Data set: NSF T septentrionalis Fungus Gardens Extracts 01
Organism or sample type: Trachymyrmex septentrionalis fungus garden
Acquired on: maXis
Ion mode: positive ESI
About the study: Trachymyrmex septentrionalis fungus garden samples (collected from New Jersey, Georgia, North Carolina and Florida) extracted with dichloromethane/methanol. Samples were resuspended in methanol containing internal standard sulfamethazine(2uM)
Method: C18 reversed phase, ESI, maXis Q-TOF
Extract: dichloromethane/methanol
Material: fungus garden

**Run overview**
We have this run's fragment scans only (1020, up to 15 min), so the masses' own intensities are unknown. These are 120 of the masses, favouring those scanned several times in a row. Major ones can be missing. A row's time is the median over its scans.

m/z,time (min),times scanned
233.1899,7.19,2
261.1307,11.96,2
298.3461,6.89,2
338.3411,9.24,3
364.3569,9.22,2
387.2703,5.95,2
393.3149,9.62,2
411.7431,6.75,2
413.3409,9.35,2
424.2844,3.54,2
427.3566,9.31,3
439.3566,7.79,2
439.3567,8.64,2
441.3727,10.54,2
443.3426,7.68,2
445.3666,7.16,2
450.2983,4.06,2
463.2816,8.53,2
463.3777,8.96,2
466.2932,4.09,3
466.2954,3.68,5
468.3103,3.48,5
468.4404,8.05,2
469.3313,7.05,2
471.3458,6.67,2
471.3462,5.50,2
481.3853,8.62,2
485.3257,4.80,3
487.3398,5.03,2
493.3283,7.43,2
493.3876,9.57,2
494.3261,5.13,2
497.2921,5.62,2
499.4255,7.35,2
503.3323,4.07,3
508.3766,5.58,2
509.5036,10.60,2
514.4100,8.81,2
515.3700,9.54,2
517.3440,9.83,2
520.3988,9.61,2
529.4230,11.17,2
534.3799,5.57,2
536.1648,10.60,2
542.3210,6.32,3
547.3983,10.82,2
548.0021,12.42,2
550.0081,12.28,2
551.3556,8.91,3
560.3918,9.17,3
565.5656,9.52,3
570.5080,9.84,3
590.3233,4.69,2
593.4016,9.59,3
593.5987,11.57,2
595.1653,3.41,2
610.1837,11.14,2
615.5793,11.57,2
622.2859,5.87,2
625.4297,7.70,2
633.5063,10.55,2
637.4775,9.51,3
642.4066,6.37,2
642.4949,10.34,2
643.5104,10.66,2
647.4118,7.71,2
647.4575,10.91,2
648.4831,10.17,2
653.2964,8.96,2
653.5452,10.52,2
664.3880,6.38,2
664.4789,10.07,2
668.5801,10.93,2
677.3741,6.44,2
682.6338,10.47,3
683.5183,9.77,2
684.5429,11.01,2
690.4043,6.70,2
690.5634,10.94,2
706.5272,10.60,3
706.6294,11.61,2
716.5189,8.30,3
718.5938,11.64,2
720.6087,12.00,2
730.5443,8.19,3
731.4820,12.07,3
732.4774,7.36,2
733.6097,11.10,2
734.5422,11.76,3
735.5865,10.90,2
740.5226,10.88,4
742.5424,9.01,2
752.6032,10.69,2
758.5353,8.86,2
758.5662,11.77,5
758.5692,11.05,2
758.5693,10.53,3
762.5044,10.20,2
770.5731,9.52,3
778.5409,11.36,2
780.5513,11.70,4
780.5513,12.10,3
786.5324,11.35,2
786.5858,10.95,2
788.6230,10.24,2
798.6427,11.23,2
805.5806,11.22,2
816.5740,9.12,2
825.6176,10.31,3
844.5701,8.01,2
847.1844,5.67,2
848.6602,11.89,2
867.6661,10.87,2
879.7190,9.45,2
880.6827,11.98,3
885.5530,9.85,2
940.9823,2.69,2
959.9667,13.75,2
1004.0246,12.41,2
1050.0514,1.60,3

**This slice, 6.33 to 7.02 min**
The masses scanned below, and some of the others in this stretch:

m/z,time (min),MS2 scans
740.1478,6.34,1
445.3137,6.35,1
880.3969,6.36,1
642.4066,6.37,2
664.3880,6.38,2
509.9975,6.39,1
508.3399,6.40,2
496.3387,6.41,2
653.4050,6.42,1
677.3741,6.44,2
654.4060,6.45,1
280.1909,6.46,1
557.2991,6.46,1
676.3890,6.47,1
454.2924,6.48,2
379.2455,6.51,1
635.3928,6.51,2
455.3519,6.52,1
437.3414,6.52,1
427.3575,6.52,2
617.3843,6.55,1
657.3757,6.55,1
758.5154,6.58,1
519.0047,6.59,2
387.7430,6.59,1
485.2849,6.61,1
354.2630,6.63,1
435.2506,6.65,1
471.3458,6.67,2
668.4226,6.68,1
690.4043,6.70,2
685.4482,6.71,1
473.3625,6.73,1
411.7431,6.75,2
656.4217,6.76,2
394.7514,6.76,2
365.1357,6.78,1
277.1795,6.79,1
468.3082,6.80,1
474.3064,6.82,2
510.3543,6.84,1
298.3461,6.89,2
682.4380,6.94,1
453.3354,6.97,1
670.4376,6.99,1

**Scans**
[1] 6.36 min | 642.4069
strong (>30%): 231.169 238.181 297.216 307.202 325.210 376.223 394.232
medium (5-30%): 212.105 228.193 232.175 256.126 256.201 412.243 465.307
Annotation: Ion formula probably C31H56N5O9+. (p = 0.59).
Annotated peaks:
- 212.105 = C12H12N4+•
- 231.169 = C11H23N2O3+
- 238.181 = C14H24NO2+
- 256.201 = C13H26N3O2+
- 307.202 = C17H27N2O3+
- 376.223 = C20H30N3O4+
- 394.232 = C20H32N3O5+
- 412.243 = C20H34N3O6+
Structure candidates for C31H55N5O9 [M+H]+, most likely first:
- Stephensiolide D, CCCCCCCCCC(=O)NC1C(=O)NC(CO)C(=O)NC(CO)C(=O)NC(C(C)C)C(=O)NC(C(C)CC)C(=O)OC1C, p=0.38
- none of these, p=0.62

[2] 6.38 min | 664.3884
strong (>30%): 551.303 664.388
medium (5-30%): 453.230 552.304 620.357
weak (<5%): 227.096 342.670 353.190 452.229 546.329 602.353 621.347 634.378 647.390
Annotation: Ion formula probably C31H55N5NaO9+. A better scan would help confirm this. (p = 0.82).
Annotated peaks:
- 452.229 = C23H34NO8+
- 453.230 = C19H34N4NaO7+
- 546.329 = C28H44N5O6+
- 551.303 = C25H44N4NaO8+
- 621.347 = C29H50N4NaO9+ (loss of C2H5N)
- 634.378 = C30H53N5NaO8+ (loss of CH2O)
- 664.388 = precursor
Structure candidates for C31H55N5O9 [M+Na]+, most likely first:
- Stephensiolide D, CCCCCCCCCC(=O)NC1C(=O)NC(CO)C(=O)NC(CO)C(=O)NC(C(C)C)C(=O)NC(C(C)CC)C(=O)OC1C, p=0.26
- CCCCCCC1OC(=O)CN=C(O)C(C(C)O)N=C(O)C(CO)N=C(O)C(C(C)C)N=C(O)C(CC(C)C)N(C)C(=O)C1C, p=0.06
- CCCCCCC1OC(=O)CNC(=O)C(C(C)O)NC(=O)C(CO)NC(=O)C(C(C)CC)NC(=O)C(CC(C)C)NC(=O)C1C, p=0.04
- none of these, p=0.64

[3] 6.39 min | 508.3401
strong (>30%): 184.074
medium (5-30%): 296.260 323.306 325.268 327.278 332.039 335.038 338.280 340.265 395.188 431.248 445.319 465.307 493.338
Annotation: Ion formula probably C25H51NO7P+. A better scan would help confirm this.

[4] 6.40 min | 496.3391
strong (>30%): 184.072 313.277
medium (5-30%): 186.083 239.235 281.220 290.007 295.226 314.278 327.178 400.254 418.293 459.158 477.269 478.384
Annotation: The ion is C24H51NO7P+.

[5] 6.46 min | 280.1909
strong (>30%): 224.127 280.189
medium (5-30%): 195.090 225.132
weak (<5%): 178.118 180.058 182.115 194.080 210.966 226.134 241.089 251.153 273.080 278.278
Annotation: Ion C16H26NO3+, likely [M+H]+ of C16H25NO3; structure open. A better scan would help confirm this. (p = 0.72).
Annotated peaks:
- 224.127 = C12H18NO3+ (loss of C4H8)

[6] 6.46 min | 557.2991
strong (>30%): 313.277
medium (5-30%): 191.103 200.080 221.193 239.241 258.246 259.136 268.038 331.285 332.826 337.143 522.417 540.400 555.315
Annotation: Ion formula probably C25H49O11S+. A better scan would help confirm this.

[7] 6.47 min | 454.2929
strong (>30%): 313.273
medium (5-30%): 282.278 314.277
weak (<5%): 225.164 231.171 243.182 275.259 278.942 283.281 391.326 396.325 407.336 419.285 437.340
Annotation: Level 3: LPE 16:0 | C21H44NO7P | [M+H]+.
Annotated peaks:
- 282.278 = C18H36NO+
- 313.273 = C19H37O3+

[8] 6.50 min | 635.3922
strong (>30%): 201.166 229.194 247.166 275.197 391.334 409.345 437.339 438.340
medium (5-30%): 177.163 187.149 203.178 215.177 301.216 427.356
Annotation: The ion is C39H55O7+.

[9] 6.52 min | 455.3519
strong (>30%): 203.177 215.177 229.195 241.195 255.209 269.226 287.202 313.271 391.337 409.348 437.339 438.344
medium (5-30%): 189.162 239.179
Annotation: The ion is C30H47O3+.

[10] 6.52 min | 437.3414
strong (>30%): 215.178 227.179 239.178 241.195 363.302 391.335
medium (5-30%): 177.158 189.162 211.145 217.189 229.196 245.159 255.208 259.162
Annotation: Ion formula probably C30H45O2+.

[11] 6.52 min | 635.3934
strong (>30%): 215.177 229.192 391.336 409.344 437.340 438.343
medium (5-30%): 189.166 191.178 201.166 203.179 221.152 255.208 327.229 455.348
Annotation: The ion is C39H55O7+. A better scan would help confirm this.

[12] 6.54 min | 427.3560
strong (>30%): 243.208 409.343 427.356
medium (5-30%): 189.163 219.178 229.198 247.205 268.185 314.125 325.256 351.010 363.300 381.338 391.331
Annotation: Ion formula probably C29H47O2+. Much of the strong signal is not assigned to this ion.

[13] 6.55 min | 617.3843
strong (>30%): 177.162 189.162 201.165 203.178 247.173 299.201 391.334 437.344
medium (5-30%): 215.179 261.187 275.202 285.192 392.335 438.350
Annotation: Ion formula probably C39H53O6+.

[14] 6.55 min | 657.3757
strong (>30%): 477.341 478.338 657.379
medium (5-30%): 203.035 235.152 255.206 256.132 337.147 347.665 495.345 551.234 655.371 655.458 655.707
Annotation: Ion formula probably C39H54NaO7+. This ion alone may not settle the call.

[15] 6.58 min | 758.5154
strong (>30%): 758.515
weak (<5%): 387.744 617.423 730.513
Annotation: The ion is C38H69N7NaO7+. This ion alone may not settle the call.

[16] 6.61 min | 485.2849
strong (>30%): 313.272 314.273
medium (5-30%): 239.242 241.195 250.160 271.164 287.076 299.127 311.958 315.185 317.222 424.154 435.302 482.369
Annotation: Ion formula probably C22H46O9P+. A better scan would help confirm this. Much of the strong signal is not assigned to this ion.

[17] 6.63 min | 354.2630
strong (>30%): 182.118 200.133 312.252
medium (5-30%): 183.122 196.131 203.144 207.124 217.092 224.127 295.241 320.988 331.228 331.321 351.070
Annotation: Ion formula probably C20H36NO4+.

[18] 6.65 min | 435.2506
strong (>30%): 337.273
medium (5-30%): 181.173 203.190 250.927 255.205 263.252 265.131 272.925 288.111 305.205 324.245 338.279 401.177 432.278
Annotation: Probably LPA 18:2, C21H39O7P, as [M+H]+.

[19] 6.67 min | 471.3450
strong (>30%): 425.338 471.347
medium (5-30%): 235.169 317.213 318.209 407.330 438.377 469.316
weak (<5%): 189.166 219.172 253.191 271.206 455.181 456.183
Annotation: Ion formula probably C30H47O4+.

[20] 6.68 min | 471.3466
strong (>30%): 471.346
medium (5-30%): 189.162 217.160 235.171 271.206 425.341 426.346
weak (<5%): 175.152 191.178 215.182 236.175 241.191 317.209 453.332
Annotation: The ion is C30H47O4+. A better scan would help confirm this.

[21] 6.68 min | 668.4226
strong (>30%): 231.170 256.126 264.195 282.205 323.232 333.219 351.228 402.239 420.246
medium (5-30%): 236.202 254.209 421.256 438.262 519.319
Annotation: Ion C33H58N5O9+, likely [M+H]+ of C33H57N5O9; structure open. A better scan would help confirm this. (p = 0.70).
Annotated peaks:
- 231.170 = C11H23N2O3+
- 256.126 = C6H18N5O6+
- 264.195 = C16H26NO2+
- 282.205 = C16H28NO3+
- 323.232 = C18H31N2O3+
- 333.219 = C22H27N3+•
- 351.228 = C19H31N2O4+
- 402.239 = C22H32N3O4+
Structure candidates for C33H57N5O9 [M+H]+, most likely first:
- Stephensiolide F, CCCCCCC=CCCCC(=O)NC1C(=O)NC(CO)C(=O)NC(CO)C(=O)NC(C(C)C)C(=O)NC(C(C)CC)C(=O)OC1C, p=0.28
- none of these, p=0.72

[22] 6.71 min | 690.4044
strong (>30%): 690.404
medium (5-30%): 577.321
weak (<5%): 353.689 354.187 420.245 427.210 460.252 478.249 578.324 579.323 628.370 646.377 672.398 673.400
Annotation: Comes out with scan 21, and together they fit one molecule, C33H57N5O9, as [M+H]+ there and [M+Na]+ here. So this ion is probably C33H57N5NaO9+.
Annotated peaks:
- 427.210 = C23H32NaO6+
- 646.377 = C31H53N5NaO8+ (loss of C2H4O)
- 673.400 = C33H56N5NaO8+•
- 690.404 = precursor
Structure candidates for C33H57N5O9 [M+Na]+, most likely first:
- Stephensiolide F, CCCCCCC=CCCCC(=O)NC1C(=O)NC(CO)C(=O)NC(CO)C(=O)NC(C(C)C)C(=O)NC(C(C)CC)C(=O)OC1C, p=0.29
- none of these, p=0.71

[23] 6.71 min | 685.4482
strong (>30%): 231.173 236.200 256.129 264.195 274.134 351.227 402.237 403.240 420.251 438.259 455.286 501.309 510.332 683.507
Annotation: Elutes with scan 21, and the two masses fit one molecule, C33H57N5O9, as [M+H]+ there and [M+NH4]+ here. So this ion is probably C33H61N6O9+.
Annotated peaks:
- 231.173 = C14H21N3+•
- 236.200 = C15H26NO+
- 256.129 = C11H18N3O4+
- 264.195 = C16H26NO2+
- 274.134 = C18H16N3+
- 351.227 = C19H31N2O4+
- 402.237 = C19H34N2O7+•
- 403.240 = C14H35N4O9+
- 438.259 = C22H36N3O6+
- 455.286 = C22H39N4O6+
- 510.332 = C30H44N3O4+
Structure candidates for C33H57N5O9 [M+NH4]+, most likely first:
- Stephensiolide F, CCCCCCC=CCCCC(=O)NC1C(=O)NC(CO)C(=O)NC(CO)C(=O)NC(C(C)C)C(=O)NC(C(C)CC)C(=O)OC1C, p=0.37
- none of these, p=0.63

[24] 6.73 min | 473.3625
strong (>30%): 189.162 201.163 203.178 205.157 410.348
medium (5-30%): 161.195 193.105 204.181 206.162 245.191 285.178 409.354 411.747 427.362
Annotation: The ion is C30H49O4+. Much of the strong signal is not assigned to this ion.

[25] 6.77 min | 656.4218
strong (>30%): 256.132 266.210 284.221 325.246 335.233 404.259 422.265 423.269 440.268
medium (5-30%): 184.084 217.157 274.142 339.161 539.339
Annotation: Ion formula probably C32H58N5O9+. (p = 0.84).
Annotated peaks:
- 184.084 = C8H12N2O3+•
- 217.157 = C13H19N3+•
- 256.132 = C14H16N4O+•
- 266.210 = C16H28NO2+
- 325.246 = C13H33N4O5+
- 335.233 = C19H31N2O3+
- 422.265 = C22H36N3O5+
Structure candidates for C32H57N5O9 [M+H]+, most likely first:
- Stephensiolide G, CCCCCCCCCCCC(=O)NC1C(=O)NC(CO)C(=O)NC(CO)C(=O)NC(C(C)C)C(=O)NC(C(C)C)C(=O)OC1C, p=0.29
- none of these, p=0.71

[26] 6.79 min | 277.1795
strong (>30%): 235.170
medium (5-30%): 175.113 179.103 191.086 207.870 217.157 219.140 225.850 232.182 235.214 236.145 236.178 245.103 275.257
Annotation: Ion formula probably C17H25O3+. (p = 0.88).
Annotated peaks:
- 217.157 = C15H21O+ (loss of C2H4O2)
- 232.182 = C16H24O+•
- 235.170 = C15H23O2+ (loss of C2H2O)
- 236.178 = C15H24O2+•

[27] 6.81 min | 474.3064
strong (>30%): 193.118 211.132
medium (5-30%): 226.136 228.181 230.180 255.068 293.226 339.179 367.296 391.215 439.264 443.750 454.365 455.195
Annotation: Ion formula probably C24H44NO8+. Much of the strong signal is not assigned to this ion.

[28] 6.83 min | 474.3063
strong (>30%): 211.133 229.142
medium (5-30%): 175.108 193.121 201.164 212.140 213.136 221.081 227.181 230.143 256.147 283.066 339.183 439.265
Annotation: Ion formula probably C24H44NO8+. (p = 0.87).
Annotated peaks:
- 193.121 = C12H17O2+
- 201.164 = C15H21+
- 211.133 = C12H19O3+
- 221.081 = C12H13O4+

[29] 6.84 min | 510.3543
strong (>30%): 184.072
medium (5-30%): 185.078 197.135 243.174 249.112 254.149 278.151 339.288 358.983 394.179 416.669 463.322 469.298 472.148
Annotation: Ion C25H53NO7P+, likely [M+H]+ of C25H52NO7P; structure open.

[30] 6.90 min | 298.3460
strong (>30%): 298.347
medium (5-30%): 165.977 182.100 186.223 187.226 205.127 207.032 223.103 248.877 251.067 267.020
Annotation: Ion formula probably C20H44N+.

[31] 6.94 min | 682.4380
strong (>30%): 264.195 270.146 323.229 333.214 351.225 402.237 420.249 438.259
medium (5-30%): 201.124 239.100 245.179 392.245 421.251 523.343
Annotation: Ion C34H60N5O9+, likely [M+H]+ of C34H59N5O9; structure open. A better scan would help confirm this. (p = 0.85).
Annotated peaks:
- 264.195 = C16H26NO2+
- 323.229 = C13H31N4O5+
- 402.237 = C22H32N3O4+
- 420.249 = C22H34N3O5+
- 438.259 = C22H36N3O6+

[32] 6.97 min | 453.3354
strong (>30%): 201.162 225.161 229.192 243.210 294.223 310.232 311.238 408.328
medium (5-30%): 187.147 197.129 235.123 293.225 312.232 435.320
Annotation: The ion is C30H45O3+. Much of the strong signal is not assigned to this ion.

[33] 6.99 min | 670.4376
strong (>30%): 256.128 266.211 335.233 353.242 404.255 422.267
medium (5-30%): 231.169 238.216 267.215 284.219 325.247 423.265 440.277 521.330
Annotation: Tentatively Stephensiolide I, CCCCCCCCCCCC(=O)NC1C(=O)NC(CO)C(=O)NC(CO)C(=O)NC(C(C)C)C(=O)NC(C(C)CC)C(=O)OC1C or a related isomer (C33H59N5O9, [M+H]+). (p = 0.51).
Annotated peaks:
- 231.169 = C11H23N2O3+
- 238.216 = C15H28NO+
- 256.128 = C11H18N3O4+
- 266.211 = C16H28NO2+
- 325.247 = C18H33N2O3+
- 335.233 = C19H31N2O3+
- 422.267 = C24H38O6+•
Structure candidates for C33H59N5O9 [M+H]+, most likely first:
- Stephensiolide I, CCCCCCCCCCCC(=O)NC1C(=O)NC(CO)C(=O)NC(CO)C(=O)NC(C(C)C)C(=O)NC(C(C)CC)C(=O)OC1C, p=0.27
- none of these, p=0.73

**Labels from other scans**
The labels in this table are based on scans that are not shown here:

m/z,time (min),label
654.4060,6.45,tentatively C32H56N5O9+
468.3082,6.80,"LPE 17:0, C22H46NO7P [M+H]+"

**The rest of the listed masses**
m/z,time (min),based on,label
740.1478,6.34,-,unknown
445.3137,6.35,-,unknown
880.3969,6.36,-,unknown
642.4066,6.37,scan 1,tentatively C31H56N5O9+
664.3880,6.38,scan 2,tentatively C31H55N5NaO9+
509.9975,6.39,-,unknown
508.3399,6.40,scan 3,tentatively C25H51NO7P+
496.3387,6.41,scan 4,probably C24H51NO7P+
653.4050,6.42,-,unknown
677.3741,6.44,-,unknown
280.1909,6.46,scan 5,probably C16H25NO3 [M+H]+
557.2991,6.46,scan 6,tentatively C25H49O11S+
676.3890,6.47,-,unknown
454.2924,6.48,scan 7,"LPE 16:0, C21H44NO7P [M+H]+"
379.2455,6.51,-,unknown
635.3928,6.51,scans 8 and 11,probably C39H55O7+
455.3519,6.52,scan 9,probably C30H47O3+
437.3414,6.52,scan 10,tentatively C30H45O2+
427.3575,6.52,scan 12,tentatively C29H47O2+ (the spectrum may be mixed)
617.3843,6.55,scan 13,tentatively C39H53O6+
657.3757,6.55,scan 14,tentatively C39H54NaO7+
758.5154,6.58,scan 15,probably C38H69N7NaO7+
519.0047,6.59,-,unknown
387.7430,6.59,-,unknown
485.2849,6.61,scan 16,tentatively C22H46O9P+ (the spectrum may be mixed)
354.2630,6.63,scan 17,tentatively C20H36NO4+
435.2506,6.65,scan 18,"likely LPA 18:2, C21H39O7P [M+H]+"
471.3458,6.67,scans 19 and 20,tentatively C30H47O4+
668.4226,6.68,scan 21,probably C33H57N5O9 [M+H]+
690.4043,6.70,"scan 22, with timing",probably [M+Na]+ of the molecule that gives 668.4226 (C33H57N5O9)
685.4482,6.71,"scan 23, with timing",probably [M+NH4]+ of the molecule that gives 668.4226 (C33H57N5O9)
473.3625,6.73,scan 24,probably C30H49O4+ (the spectrum may be mixed)
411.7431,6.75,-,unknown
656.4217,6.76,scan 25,tentatively C32H58N5O9+
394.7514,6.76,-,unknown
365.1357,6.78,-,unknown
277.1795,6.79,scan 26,tentatively C17H25O3+
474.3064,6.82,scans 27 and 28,tentatively C24H44NO8+ (the spectrum may be mixed)
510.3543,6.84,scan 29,probably C25H52NO7P [M+H]+
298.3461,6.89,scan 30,tentatively C20H44N+
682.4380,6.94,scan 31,probably C34H59N5O9 [M+H]+
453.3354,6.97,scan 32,probably C30H45O3+ (the spectrum may be mixed)
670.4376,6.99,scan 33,"tentatively Stephensiolide I or an isomer, C33H59N5O9 [M+H]+"

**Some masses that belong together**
- At 6.68 min, 3 masses probably come from one molecule, C33H57N5O9: 668.4226 [M+H]+, 690.4043 [M+Na]+ and 685.4482 [M+NH4]+.